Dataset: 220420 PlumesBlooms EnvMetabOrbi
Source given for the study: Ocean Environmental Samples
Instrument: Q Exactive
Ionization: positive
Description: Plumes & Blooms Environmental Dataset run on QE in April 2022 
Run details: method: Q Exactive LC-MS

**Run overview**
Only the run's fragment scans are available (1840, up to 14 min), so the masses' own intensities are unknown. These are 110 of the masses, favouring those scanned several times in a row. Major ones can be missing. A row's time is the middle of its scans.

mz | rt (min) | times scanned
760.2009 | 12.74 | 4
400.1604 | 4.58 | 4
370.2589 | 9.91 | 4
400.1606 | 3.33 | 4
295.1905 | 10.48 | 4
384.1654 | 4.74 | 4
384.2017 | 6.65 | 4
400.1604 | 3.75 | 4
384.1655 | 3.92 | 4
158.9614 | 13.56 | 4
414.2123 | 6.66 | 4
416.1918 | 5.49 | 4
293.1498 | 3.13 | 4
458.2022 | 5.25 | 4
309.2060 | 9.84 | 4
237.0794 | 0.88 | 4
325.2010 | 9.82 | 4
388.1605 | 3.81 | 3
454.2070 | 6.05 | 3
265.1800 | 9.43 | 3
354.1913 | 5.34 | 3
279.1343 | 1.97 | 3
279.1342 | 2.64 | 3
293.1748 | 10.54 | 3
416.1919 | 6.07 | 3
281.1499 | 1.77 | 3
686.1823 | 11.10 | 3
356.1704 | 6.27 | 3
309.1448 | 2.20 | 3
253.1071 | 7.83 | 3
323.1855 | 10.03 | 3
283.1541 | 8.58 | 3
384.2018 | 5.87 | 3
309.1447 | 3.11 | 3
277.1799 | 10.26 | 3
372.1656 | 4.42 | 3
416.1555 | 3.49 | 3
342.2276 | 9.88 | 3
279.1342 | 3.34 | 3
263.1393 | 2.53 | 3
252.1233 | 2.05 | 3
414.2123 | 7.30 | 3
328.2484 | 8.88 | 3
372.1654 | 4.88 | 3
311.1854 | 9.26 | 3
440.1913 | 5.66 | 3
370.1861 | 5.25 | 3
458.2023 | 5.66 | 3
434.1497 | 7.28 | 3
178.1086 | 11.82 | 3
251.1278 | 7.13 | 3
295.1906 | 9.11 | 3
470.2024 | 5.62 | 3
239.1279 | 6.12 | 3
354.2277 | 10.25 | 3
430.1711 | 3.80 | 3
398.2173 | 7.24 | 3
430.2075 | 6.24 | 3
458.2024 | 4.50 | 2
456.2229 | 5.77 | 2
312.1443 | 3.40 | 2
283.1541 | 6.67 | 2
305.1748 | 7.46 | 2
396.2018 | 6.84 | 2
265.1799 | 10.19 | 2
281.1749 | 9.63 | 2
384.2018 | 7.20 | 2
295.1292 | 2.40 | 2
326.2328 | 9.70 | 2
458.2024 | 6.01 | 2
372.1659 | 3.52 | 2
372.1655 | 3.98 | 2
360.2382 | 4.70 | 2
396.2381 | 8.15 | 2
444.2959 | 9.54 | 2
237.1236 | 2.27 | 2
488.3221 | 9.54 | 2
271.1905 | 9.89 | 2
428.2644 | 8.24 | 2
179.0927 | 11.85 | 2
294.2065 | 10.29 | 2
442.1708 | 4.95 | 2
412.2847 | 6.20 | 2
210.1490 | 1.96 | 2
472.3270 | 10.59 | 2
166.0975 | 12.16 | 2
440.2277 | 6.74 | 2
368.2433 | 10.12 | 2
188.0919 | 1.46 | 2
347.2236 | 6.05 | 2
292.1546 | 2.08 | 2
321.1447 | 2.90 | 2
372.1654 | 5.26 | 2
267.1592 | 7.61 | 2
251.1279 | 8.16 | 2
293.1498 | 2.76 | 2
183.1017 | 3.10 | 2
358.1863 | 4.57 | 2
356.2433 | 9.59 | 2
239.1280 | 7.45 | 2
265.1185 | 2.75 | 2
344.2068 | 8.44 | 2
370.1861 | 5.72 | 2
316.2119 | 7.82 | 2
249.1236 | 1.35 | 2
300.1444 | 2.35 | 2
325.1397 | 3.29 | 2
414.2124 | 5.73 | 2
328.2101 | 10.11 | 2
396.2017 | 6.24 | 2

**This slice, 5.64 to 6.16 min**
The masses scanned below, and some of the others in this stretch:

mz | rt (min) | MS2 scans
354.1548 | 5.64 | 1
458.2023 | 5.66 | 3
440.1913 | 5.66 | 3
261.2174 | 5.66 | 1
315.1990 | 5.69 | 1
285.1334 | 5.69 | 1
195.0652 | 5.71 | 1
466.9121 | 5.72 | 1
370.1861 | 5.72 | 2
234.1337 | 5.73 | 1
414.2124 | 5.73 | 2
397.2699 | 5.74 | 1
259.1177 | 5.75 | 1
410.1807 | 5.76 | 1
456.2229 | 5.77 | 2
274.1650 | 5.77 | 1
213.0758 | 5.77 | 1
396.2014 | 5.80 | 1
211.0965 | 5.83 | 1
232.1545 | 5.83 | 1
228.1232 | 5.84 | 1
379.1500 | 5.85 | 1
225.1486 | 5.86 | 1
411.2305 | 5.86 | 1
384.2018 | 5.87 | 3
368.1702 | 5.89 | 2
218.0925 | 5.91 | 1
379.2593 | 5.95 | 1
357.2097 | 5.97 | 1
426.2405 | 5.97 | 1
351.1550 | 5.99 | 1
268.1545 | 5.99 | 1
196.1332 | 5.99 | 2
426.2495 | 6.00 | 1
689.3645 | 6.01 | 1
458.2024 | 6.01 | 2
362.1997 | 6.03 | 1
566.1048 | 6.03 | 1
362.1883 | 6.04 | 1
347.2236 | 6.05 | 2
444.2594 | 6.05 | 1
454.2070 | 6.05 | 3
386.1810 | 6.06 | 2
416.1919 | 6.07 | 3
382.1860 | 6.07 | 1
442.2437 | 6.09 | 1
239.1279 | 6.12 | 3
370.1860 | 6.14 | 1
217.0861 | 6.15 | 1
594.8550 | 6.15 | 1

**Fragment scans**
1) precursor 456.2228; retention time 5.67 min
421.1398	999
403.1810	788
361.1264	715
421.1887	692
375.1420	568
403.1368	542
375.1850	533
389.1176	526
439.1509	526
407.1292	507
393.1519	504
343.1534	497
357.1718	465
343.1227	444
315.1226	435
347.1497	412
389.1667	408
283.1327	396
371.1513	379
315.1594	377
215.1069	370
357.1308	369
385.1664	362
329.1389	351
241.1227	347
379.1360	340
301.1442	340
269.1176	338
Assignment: The ion is C22H34NO9+. A better scan would help confirm this.

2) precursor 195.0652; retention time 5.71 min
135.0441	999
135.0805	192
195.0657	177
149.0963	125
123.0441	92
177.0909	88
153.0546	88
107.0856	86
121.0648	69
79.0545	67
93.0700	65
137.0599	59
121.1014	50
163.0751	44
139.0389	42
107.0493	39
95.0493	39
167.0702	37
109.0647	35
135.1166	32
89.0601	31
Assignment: The ion is C10H11O4+. (p = 1.00).
Annotated peaks:
79.0545 C6H7+ (C4H4O4 lost)
93.0700 C7H9+ (C3H2O4 lost)
107.0856 C8H11+ (C2O4 lost)
121.0648 C8H9O+ (C2H2O3 lost)
123.0441 C7H7O2+ (C3H4O2 lost)
135.0441 C8H7O2+ (C2H4O2 lost)
137.0599 C8H9O2+ (C2H2O2 lost)
139.0389 C7H7O3+ (C3H4O lost)
153.0546 C8H9O3+ (C2H2O lost)
195.0657 precursor

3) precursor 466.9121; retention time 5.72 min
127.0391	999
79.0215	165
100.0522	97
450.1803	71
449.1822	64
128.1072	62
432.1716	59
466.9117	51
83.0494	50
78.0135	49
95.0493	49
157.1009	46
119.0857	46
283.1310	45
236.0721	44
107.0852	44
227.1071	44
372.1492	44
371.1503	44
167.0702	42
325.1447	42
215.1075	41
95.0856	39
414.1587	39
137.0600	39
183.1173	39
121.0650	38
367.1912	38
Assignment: By mass alone: 128.1072 C7H14NO+, 127.0391 C6H7O3+.

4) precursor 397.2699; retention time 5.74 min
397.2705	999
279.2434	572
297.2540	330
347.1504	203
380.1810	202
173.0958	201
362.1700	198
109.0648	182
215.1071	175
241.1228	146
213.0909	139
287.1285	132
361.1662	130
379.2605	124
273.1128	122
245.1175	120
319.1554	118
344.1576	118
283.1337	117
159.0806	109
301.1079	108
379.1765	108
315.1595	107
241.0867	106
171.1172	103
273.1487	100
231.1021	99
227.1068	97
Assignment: Tentative composition C21H37N2O5+.

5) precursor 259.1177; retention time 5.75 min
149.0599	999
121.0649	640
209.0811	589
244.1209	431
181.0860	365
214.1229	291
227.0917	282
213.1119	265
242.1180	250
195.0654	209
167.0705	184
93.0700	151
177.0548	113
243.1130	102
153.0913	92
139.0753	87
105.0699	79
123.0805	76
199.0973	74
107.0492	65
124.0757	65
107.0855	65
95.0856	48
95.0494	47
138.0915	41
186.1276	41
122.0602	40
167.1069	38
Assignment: Likely formula C12H18O6 ([M+H]+, ion C12H19O6+). (p = 0.94).
Annotated peaks:
93.0700 C7H9+ (C5H10O6 lost)
95.0494 C6H7O+ (C6H12O5 lost)
95.0856 C7H11+ (C5H8O6 lost)
105.0699 C8H9+ (C4H10O6 lost)
107.0492 C7H7O+ (C5H12O5 lost)
107.0855 C8H11+ (C4H8O6 lost)
121.0649 C8H9O+ (C4H10O5 lost)
123.0805 C8H11O+ (C4H8O5 lost)
139.0753 C8H11O2+ (C4H8O4 lost)
149.0599 C9H9O2+
153.0913 C9H13O2+ (C3H6O4 lost)
167.0705 C9H11O3+ (C3H8O3 lost)
177.0548 C10H9O3+
181.0860 C10H13O3+ (C2H6O3 lost)
195.0654 C10H11O4+
199.0973 C10H15O4+ (C2H4O2 lost)
209.0811 C11H13O4+
213.1119 C11H17O4+ (CH2O2 lost)
227.0917 C11H15O5+ (CH4O lost)

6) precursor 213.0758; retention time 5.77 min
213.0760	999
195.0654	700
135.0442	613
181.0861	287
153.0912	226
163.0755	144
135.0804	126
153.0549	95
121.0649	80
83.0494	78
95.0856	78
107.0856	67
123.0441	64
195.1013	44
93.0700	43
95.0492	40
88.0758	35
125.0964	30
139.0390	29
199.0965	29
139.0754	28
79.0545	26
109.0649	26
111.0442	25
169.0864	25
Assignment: Likely formula C10H12O5 ([M+H]+, ion C10H13O5+). (p = 0.83).
Annotated peaks:
83.0494 C5H7O+ (C5H6O4 lost)
93.0700 C7H9+ (C3H4O5 lost)
95.0492 C6H7O+ (C4H6O4 lost)
95.0856 C7H11+ (C3H2O5 lost)
107.0856 C8H11+ (C2H2O5 lost)
121.0649 C8H9O+ (C2H4O4 lost)
123.0441 C7H7O2+ (C3H6O3 lost)
125.0964 C8H13O+ (C2O4 lost)
135.0442 C8H7O2+ (C2H6O3 lost)
135.0804 C9H11O+ (CH2O4 lost)
139.0390 C7H7O3+ (C3H6O2 lost)
153.0549 C8H9O3+ (C2H4O2 lost)
195.0654 C10H11O4+ (H2O lost)
213.0760 precursor

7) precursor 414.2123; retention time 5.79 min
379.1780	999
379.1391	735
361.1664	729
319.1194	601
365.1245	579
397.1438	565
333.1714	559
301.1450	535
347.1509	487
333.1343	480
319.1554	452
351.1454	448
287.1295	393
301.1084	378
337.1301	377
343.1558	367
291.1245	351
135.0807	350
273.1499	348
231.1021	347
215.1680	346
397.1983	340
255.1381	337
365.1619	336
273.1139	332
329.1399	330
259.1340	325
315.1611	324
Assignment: Likely formula C20H28O8 ([M+NH4]+, ion C20H32NO8+).

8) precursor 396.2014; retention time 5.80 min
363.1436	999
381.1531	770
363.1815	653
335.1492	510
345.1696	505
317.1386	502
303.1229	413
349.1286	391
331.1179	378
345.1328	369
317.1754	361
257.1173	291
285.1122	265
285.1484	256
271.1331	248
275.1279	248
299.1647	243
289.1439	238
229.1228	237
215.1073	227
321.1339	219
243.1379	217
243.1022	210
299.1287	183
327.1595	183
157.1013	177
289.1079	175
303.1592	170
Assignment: Likely formula C20H26O7 ([M+NH4]+, ion C20H30NO7+). (p = 0.85).
Annotated peaks:
157.1013 C12H13+
215.1073 C14H15O2+ (C6H15NO5 lost)
229.1228 C15H17O2+ (C5H13NO5 lost)
243.1379 C16H19O2+ (C4H11NO5 lost)
271.1331 C17H19O3+
275.1279 C16H19O4+ (C4H11NO3 lost)
285.1122 C17H17O4+
285.1484 C18H21O3+
289.1439 C17H21O4+ (C3H9NO3 lost)
299.1287 C18H19O4+
299.1647 C19H23O3+
303.1229 C17H19O5+
303.1592 C18H23O4+ (C2H7NO3 lost)
317.1386 C18H21O5+
317.1754 C19H25O4+ (CH5NO3 lost)
321.1339 C17H21O6+ (C3H9NO lost)
335.1492 C18H23O6+ (C2H7NO lost)

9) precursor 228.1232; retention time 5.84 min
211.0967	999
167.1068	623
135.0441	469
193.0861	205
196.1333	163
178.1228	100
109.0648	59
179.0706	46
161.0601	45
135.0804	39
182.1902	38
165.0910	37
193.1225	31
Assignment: The ion is C11H18NO4+. (p = 1.00).
Annotated peaks:
109.0648 C7H9O+ (C4H9NO3 lost)
135.0441 C8H7O2+
161.0601 C10H9O2+
167.1068 C10H15O2+ (CH3NO2 lost)
179.0706 C10H11O3+
193.0861 C11H13O3+ (H2O + NH3 lost)
211.0967 C11H15O4+ (NH3 lost)

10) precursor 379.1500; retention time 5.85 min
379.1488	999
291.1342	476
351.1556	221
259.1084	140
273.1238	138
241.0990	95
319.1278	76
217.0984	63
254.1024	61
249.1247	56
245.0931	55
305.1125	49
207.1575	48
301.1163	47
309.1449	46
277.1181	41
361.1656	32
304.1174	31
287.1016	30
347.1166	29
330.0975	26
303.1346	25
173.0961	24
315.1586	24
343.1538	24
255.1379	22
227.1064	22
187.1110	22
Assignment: Tentative composition C18H23N2O7+. (p = 0.89).
Annotated peaks:
173.0961 C12H13O+
187.1110 C13H15O+ (C5H8N2O6 lost)
227.1064 C15H15O2+ (C3H8N2O5 lost)
245.0931 C13H13N2O3+ (C5H10O4 lost)
254.1024 C12H16NO5+ (C6H7NO2 lost)
255.1379 C17H19O2+ (CH4N2O5 lost)
259.1084 C14H15N2O3+ (C4H8O4 lost)
273.1238 C15H17N2O3+ (C3H6O4 lost)
277.1181 C14H17N2O4+ (C4H6O3 lost)
291.1342 C15H19N2O4+ (C3H4O3 lost)
303.1346 C16H19N2O4+ (C2H4O3 lost)
304.1174 C16H18NO5+ (C2H5NO2 lost)
305.1125 C15H17N2O5+ (C3H6O2 lost)
309.1449 C15H21N2O5+ (C3H2O2 lost)
330.0975 C17H16NO6+
351.1556 C17H23N2O6+ (CO lost)
379.1488 precursor

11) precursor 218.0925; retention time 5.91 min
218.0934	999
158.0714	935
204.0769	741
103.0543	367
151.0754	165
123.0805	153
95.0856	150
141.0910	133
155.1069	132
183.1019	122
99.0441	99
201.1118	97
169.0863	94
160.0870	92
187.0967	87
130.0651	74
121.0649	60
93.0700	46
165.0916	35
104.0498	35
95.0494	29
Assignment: Likely formula C11H11N3O2 ([M+H]+, ion C11H12N3O2+). (p = 0.94). Class: Diazanaphthalenes.
Annotated peaks:
93.0700 C7H9+ (C4H3N3O2 lost)
99.0441 C5H7O2+ (C6H5N3 lost)
103.0543 C8H7+ (C3H5N3O2 lost)
121.0649 C8H9O+ (C3H3N3O lost)
123.0805 C8H11O+ (C3HN3O lost)
130.0651 C9H8N+ (C2H4N2O2 lost)
151.0754 C9H11O2+ (C2HN3 lost)
158.0714 C9H8N3+ (C2H4O2 lost)
160.0870 C9H10N3+ (C2H2O2 lost)
204.0769 C10H10N3O2+ (CH2 lost)
218.0934 precursor
Possible structures for C11H11N3O2 [M+H]+ (probability):
COC(=O)c1nnc2cc(C)c(C)cc2n1 (in silico), p=14%
not listed, p=86%

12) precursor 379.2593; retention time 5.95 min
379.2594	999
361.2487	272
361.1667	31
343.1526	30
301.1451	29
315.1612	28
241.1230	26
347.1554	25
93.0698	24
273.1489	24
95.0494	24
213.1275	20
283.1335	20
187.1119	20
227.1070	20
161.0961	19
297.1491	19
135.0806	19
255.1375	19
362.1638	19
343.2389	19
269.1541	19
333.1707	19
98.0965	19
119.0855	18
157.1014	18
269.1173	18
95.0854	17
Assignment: Tentative composition C21H35N2O4+. (p = 0.72).
Annotated peaks:
93.0698 C7H9+
95.0494 C6H7O+
95.0854 C7H11+
98.0965 C6H12N+
119.0855 C9H11+
135.0806 C9H11O+
157.1014 C12H13+
161.0961 C11H13O+
187.1119 C13H15O+ (C8H20N2O3 lost)
269.1541 C18H21O2+
343.2389 C21H31N2O2+ (2 H2O lost)
361.2487 C21H33N2O3+ (H2O lost)
379.2594 precursor

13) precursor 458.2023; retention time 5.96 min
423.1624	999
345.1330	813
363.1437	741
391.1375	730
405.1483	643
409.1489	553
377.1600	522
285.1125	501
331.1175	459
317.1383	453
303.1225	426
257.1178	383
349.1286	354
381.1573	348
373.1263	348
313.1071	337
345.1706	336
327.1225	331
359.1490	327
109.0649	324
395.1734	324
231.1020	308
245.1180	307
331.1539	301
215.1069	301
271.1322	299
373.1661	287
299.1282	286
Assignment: Likely formula C21H28O10 ([M+NH4]+, ion C21H32NO10+). (p = 0.94).
Annotated peaks:
109.0649 C7H9O+
215.1069 C14H15O2+
231.1020 C14H15O3+
245.1180 C15H17O3+
299.1282 C18H19O4+
313.1071 C18H17O5+
317.1383 C18H21O5+
327.1225 C19H19O5+
331.1175 C18H19O6+
331.1539 C19H23O5+
345.1330 C19H21O6+
345.1706 C20H25O5+
349.1286 C18H21O7+
359.1490 C20H23O6+
363.1437 C19H23O7+
377.1600 C20H25O7+
409.1489 C20H25O9+

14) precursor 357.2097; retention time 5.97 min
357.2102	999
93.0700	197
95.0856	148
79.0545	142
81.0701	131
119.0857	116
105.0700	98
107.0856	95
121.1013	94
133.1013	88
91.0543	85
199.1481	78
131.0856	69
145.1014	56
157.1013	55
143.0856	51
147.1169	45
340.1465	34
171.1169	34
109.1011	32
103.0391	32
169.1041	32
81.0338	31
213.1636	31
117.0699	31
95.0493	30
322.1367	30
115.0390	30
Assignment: Formula candidates: C19H33O4S+ 0.77; C22H30ClN2+ 0.23. If right, neutral C19H32O4S, [M+H]+. Under C19H33O4S+: peaks explained: 213.1636 C16H21+, 171.1169 C13H15+, 169.1041 C10H17S+, 157.1013 C12H13+, 147.1169 C11H15+, 145.1014 C11H13+, 143.0856 C11H11+, 133.1013 C10H13+, 131.0856 C10H11+, 121.1013 C9H13+, 119.0857 C9H11+, 117.0699 C9H9+, 115.0390 C5H7O3+, 109.1011 C8H13+, 107.0856 C8H11+, 105.0700 C8H9+, 103.0391 C4H7O3+, 95.0856 C7H11+, 95.0493 C6H7O+, 93.0700 C7H9+, 91.0543 C7H7+, 81.0701 C6H9+, 81.0338 C5H5O+, 79.0545 C6H7+.

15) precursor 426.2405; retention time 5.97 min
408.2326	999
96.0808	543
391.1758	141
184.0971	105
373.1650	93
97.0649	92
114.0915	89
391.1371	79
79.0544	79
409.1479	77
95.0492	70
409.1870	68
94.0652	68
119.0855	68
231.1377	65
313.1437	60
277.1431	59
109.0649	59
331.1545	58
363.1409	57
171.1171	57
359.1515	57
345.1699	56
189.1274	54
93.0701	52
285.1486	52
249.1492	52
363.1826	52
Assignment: By mass alone: 171.1171 C13H15+, 119.0855 C9H11+, 114.0915 C6H12NO+, 109.0649 C7H9O+, 97.0649 C6H9O+, 96.0808 C6H10N+, 95.0492 C6H7O+, 94.0652 C6H8N+, 93.0701 C7H9+, 79.0544 C6H7+.

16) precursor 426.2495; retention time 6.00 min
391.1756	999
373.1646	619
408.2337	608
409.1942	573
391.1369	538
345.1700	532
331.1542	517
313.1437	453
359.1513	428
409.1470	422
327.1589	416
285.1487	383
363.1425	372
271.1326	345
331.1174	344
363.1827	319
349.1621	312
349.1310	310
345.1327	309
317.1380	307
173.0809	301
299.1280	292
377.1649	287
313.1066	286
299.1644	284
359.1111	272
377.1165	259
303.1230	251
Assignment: By mass alone: 173.0809 C8H13O4+.

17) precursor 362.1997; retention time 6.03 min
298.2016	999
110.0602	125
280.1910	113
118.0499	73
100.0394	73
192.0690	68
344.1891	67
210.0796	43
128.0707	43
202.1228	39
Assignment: Formula candidates: C17H32NO5S+ 0.90. If right, neutral C17H31NO5S, [M+H]+. Under C17H32NO5S+: assigned ions: 344.1891 C17H30NO4S+, 298.2016 C16H28NO4+, 280.1910 C16H26NO3+, 210.0796 C7H16NO4S+, 192.0690 C7H14NO3S+, 128.0707 C6H10NO2+, 118.0499 C4H8NO3+, 110.0602 C6H8NO+, 100.0394 C4H6NO2+.

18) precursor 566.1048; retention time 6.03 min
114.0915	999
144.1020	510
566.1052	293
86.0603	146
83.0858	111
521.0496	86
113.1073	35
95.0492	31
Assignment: By mass alone: 144.1020 C7H14NO2+, 114.0915 C6H12NO+, 86.0603 C4H8NO+, 83.0858 C6H11+.

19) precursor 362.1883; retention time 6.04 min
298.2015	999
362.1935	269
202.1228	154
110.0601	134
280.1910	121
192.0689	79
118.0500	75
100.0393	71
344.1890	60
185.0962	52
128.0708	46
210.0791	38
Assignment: By mass alone: 118.0500 C4H8NO3+, 110.0601 C6H8NO+, 100.0393 C4H6NO2+.

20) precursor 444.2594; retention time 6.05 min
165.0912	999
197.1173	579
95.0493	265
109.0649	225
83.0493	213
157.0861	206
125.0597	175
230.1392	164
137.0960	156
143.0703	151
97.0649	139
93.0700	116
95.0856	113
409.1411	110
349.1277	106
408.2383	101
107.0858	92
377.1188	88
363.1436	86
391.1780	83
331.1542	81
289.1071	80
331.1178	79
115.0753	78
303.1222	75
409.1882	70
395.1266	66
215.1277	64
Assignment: The ion is C22H38NO8+. (p = 0.99).
Annotated peaks:
83.0493 C5H7O+
93.0700 C7H9+
95.0493 C6H7O+
95.0856 C7H11+
97.0649 C6H9O+
107.0858 C8H11+
109.0649 C7H9O+
115.0753 C6H11O2+
125.0597 C7H9O2+
137.0960 C9H13O+
143.0703 C7H11O3+
157.0861 C8H13O3+
165.0912 C10H13O2+
197.1173 C11H17O3+
215.1277 C11H19O4+
230.1392 C11H20NO4+
331.1542 C19H23O5+
408.2383 C22H34NO6+ (2 H2O lost)

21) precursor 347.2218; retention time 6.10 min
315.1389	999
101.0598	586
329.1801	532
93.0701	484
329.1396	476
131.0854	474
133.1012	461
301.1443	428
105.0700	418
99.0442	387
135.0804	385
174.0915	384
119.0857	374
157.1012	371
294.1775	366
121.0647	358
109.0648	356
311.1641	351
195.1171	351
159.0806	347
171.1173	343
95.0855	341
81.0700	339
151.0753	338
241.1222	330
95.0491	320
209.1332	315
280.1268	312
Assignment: The ion is C21H31O4+. (p = 0.99).
Annotated peaks:
81.0700 C6H9+
93.0701 C7H9+
95.0491 C6H7O+
95.0855 C7H11+
99.0442 C5H7O2+
101.0598 C5H9O2+
105.0700 C8H9+
109.0648 C7H9O+
119.0857 C9H11+
121.0647 C8H9O+
131.0854 C10H11+
133.1012 C10H13+
135.0804 C9H11O+
151.0753 C9H11O2+ (C12H20O2 lost)
157.1012 C12H13+ (C9H18O4 lost)
159.0806 C11H11O+ (C10H20O3 lost)
171.1173 C13H15+ (C8H16O4 lost)
Possible structures for C21H30O4 [M+H]+ (probability):
Corticosterone, CC12CCC(=O)C=C1CCC1C2C(O)CC2(C)C(C(=O)CO)CCC12, p=8%
UNII-5TTW07O3PA, CC12CCC(=O)C=C1CCC1C2C(=O)CC2(C)C(C(O)CO)CCC12, p=5%
not listed, p=87%

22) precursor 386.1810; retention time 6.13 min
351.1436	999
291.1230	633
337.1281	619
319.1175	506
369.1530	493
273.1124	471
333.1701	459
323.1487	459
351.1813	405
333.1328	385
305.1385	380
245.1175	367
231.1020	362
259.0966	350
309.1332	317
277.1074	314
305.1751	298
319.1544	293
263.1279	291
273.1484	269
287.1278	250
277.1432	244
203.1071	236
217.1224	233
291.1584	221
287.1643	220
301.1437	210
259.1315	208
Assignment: Likely formula C18H24O8 ([M+NH4]+, ion C18H28NO8+). (p = 0.99).
Annotated peaks:
203.1071 C13H15O2+ (C5H13NO6 lost)
217.1224 C14H17O2+ (C4H11NO6 lost)
245.1175 C15H17O3+
259.0966 C15H15O4+
263.1279 C15H19O4+ (C3H9NO4 lost)
273.1124 C16H17O4+
273.1484 C17H21O3+
277.1074 C15H17O5+
277.1432 C16H21O4+ (C2H7NO4 lost)
287.1278 C17H19O4+
291.1230 C16H19O5+
291.1584 C17H23O4+ (CH5NO4 lost)
305.1385 C17H21O5+
309.1332 C16H21O6+ (C2H7NO2 lost)
319.1175 C17H19O6+
323.1487 C17H23O6+ (CH5NO2 lost)
333.1328 C18H21O6+ (2 H2O + NH3 lost)
337.1281 C17H21O7+
351.1436 C18H23O7+ (H2O + NH3 lost)

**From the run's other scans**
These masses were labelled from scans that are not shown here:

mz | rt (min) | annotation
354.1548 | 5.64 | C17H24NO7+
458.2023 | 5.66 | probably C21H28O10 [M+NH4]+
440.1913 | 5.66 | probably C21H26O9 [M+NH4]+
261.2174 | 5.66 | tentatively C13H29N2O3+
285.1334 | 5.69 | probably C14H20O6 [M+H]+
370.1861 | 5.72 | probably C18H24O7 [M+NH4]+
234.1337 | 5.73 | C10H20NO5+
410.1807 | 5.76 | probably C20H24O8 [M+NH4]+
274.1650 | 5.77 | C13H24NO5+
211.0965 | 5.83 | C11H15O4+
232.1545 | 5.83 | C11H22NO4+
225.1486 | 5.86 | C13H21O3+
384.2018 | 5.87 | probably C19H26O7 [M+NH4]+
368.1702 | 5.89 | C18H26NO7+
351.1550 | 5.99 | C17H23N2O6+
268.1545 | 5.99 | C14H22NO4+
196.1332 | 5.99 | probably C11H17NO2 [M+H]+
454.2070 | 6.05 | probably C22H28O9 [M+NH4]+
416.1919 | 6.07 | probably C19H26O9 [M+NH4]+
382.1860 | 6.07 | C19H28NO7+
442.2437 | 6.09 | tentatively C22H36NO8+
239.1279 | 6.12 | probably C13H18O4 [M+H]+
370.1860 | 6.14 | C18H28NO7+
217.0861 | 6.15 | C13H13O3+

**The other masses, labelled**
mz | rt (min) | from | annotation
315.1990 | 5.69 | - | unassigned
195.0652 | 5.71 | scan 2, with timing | probably [M+H-H2O]+ of the molecule that gives 213.0758 (C10H12O5)
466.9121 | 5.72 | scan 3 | unassigned
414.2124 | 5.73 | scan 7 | probably C20H28O8 [M+NH4]+
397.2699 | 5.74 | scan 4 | tentatively C21H37N2O5+
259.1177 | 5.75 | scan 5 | probably C12H18O6 [M+H]+
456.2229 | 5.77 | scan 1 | probably C22H34NO9+
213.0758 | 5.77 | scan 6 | probably C10H12O5 [M+H]+
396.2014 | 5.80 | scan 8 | probably C20H26O7 [M+NH4]+
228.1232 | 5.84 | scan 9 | C11H18NO4+
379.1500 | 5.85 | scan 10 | tentatively C18H23N2O7+
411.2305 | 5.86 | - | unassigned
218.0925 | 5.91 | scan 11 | probably C11H11N3O2 [M+H]+
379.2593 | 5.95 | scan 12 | tentatively C21H35N2O4+
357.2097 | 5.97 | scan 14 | unassigned
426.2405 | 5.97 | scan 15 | unassigned
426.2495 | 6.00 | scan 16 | unassigned
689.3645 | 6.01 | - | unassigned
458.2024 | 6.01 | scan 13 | probably C21H28O10 [M+NH4]+
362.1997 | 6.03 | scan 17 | unassigned
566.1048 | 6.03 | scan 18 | unassigned
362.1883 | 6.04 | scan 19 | unassigned
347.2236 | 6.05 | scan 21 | C21H31O4+
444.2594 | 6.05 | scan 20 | C22H38NO8+
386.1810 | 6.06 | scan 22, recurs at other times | probably C18H24O8 [M+NH4]+ (perhaps background, or a peak's tail)
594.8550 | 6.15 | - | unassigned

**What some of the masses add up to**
- At 5.77 min, 2 masses probably come from one molecule, C10H12O5: 213.0758 [M+H]+ and 195.0652 [M+H-H2O]+.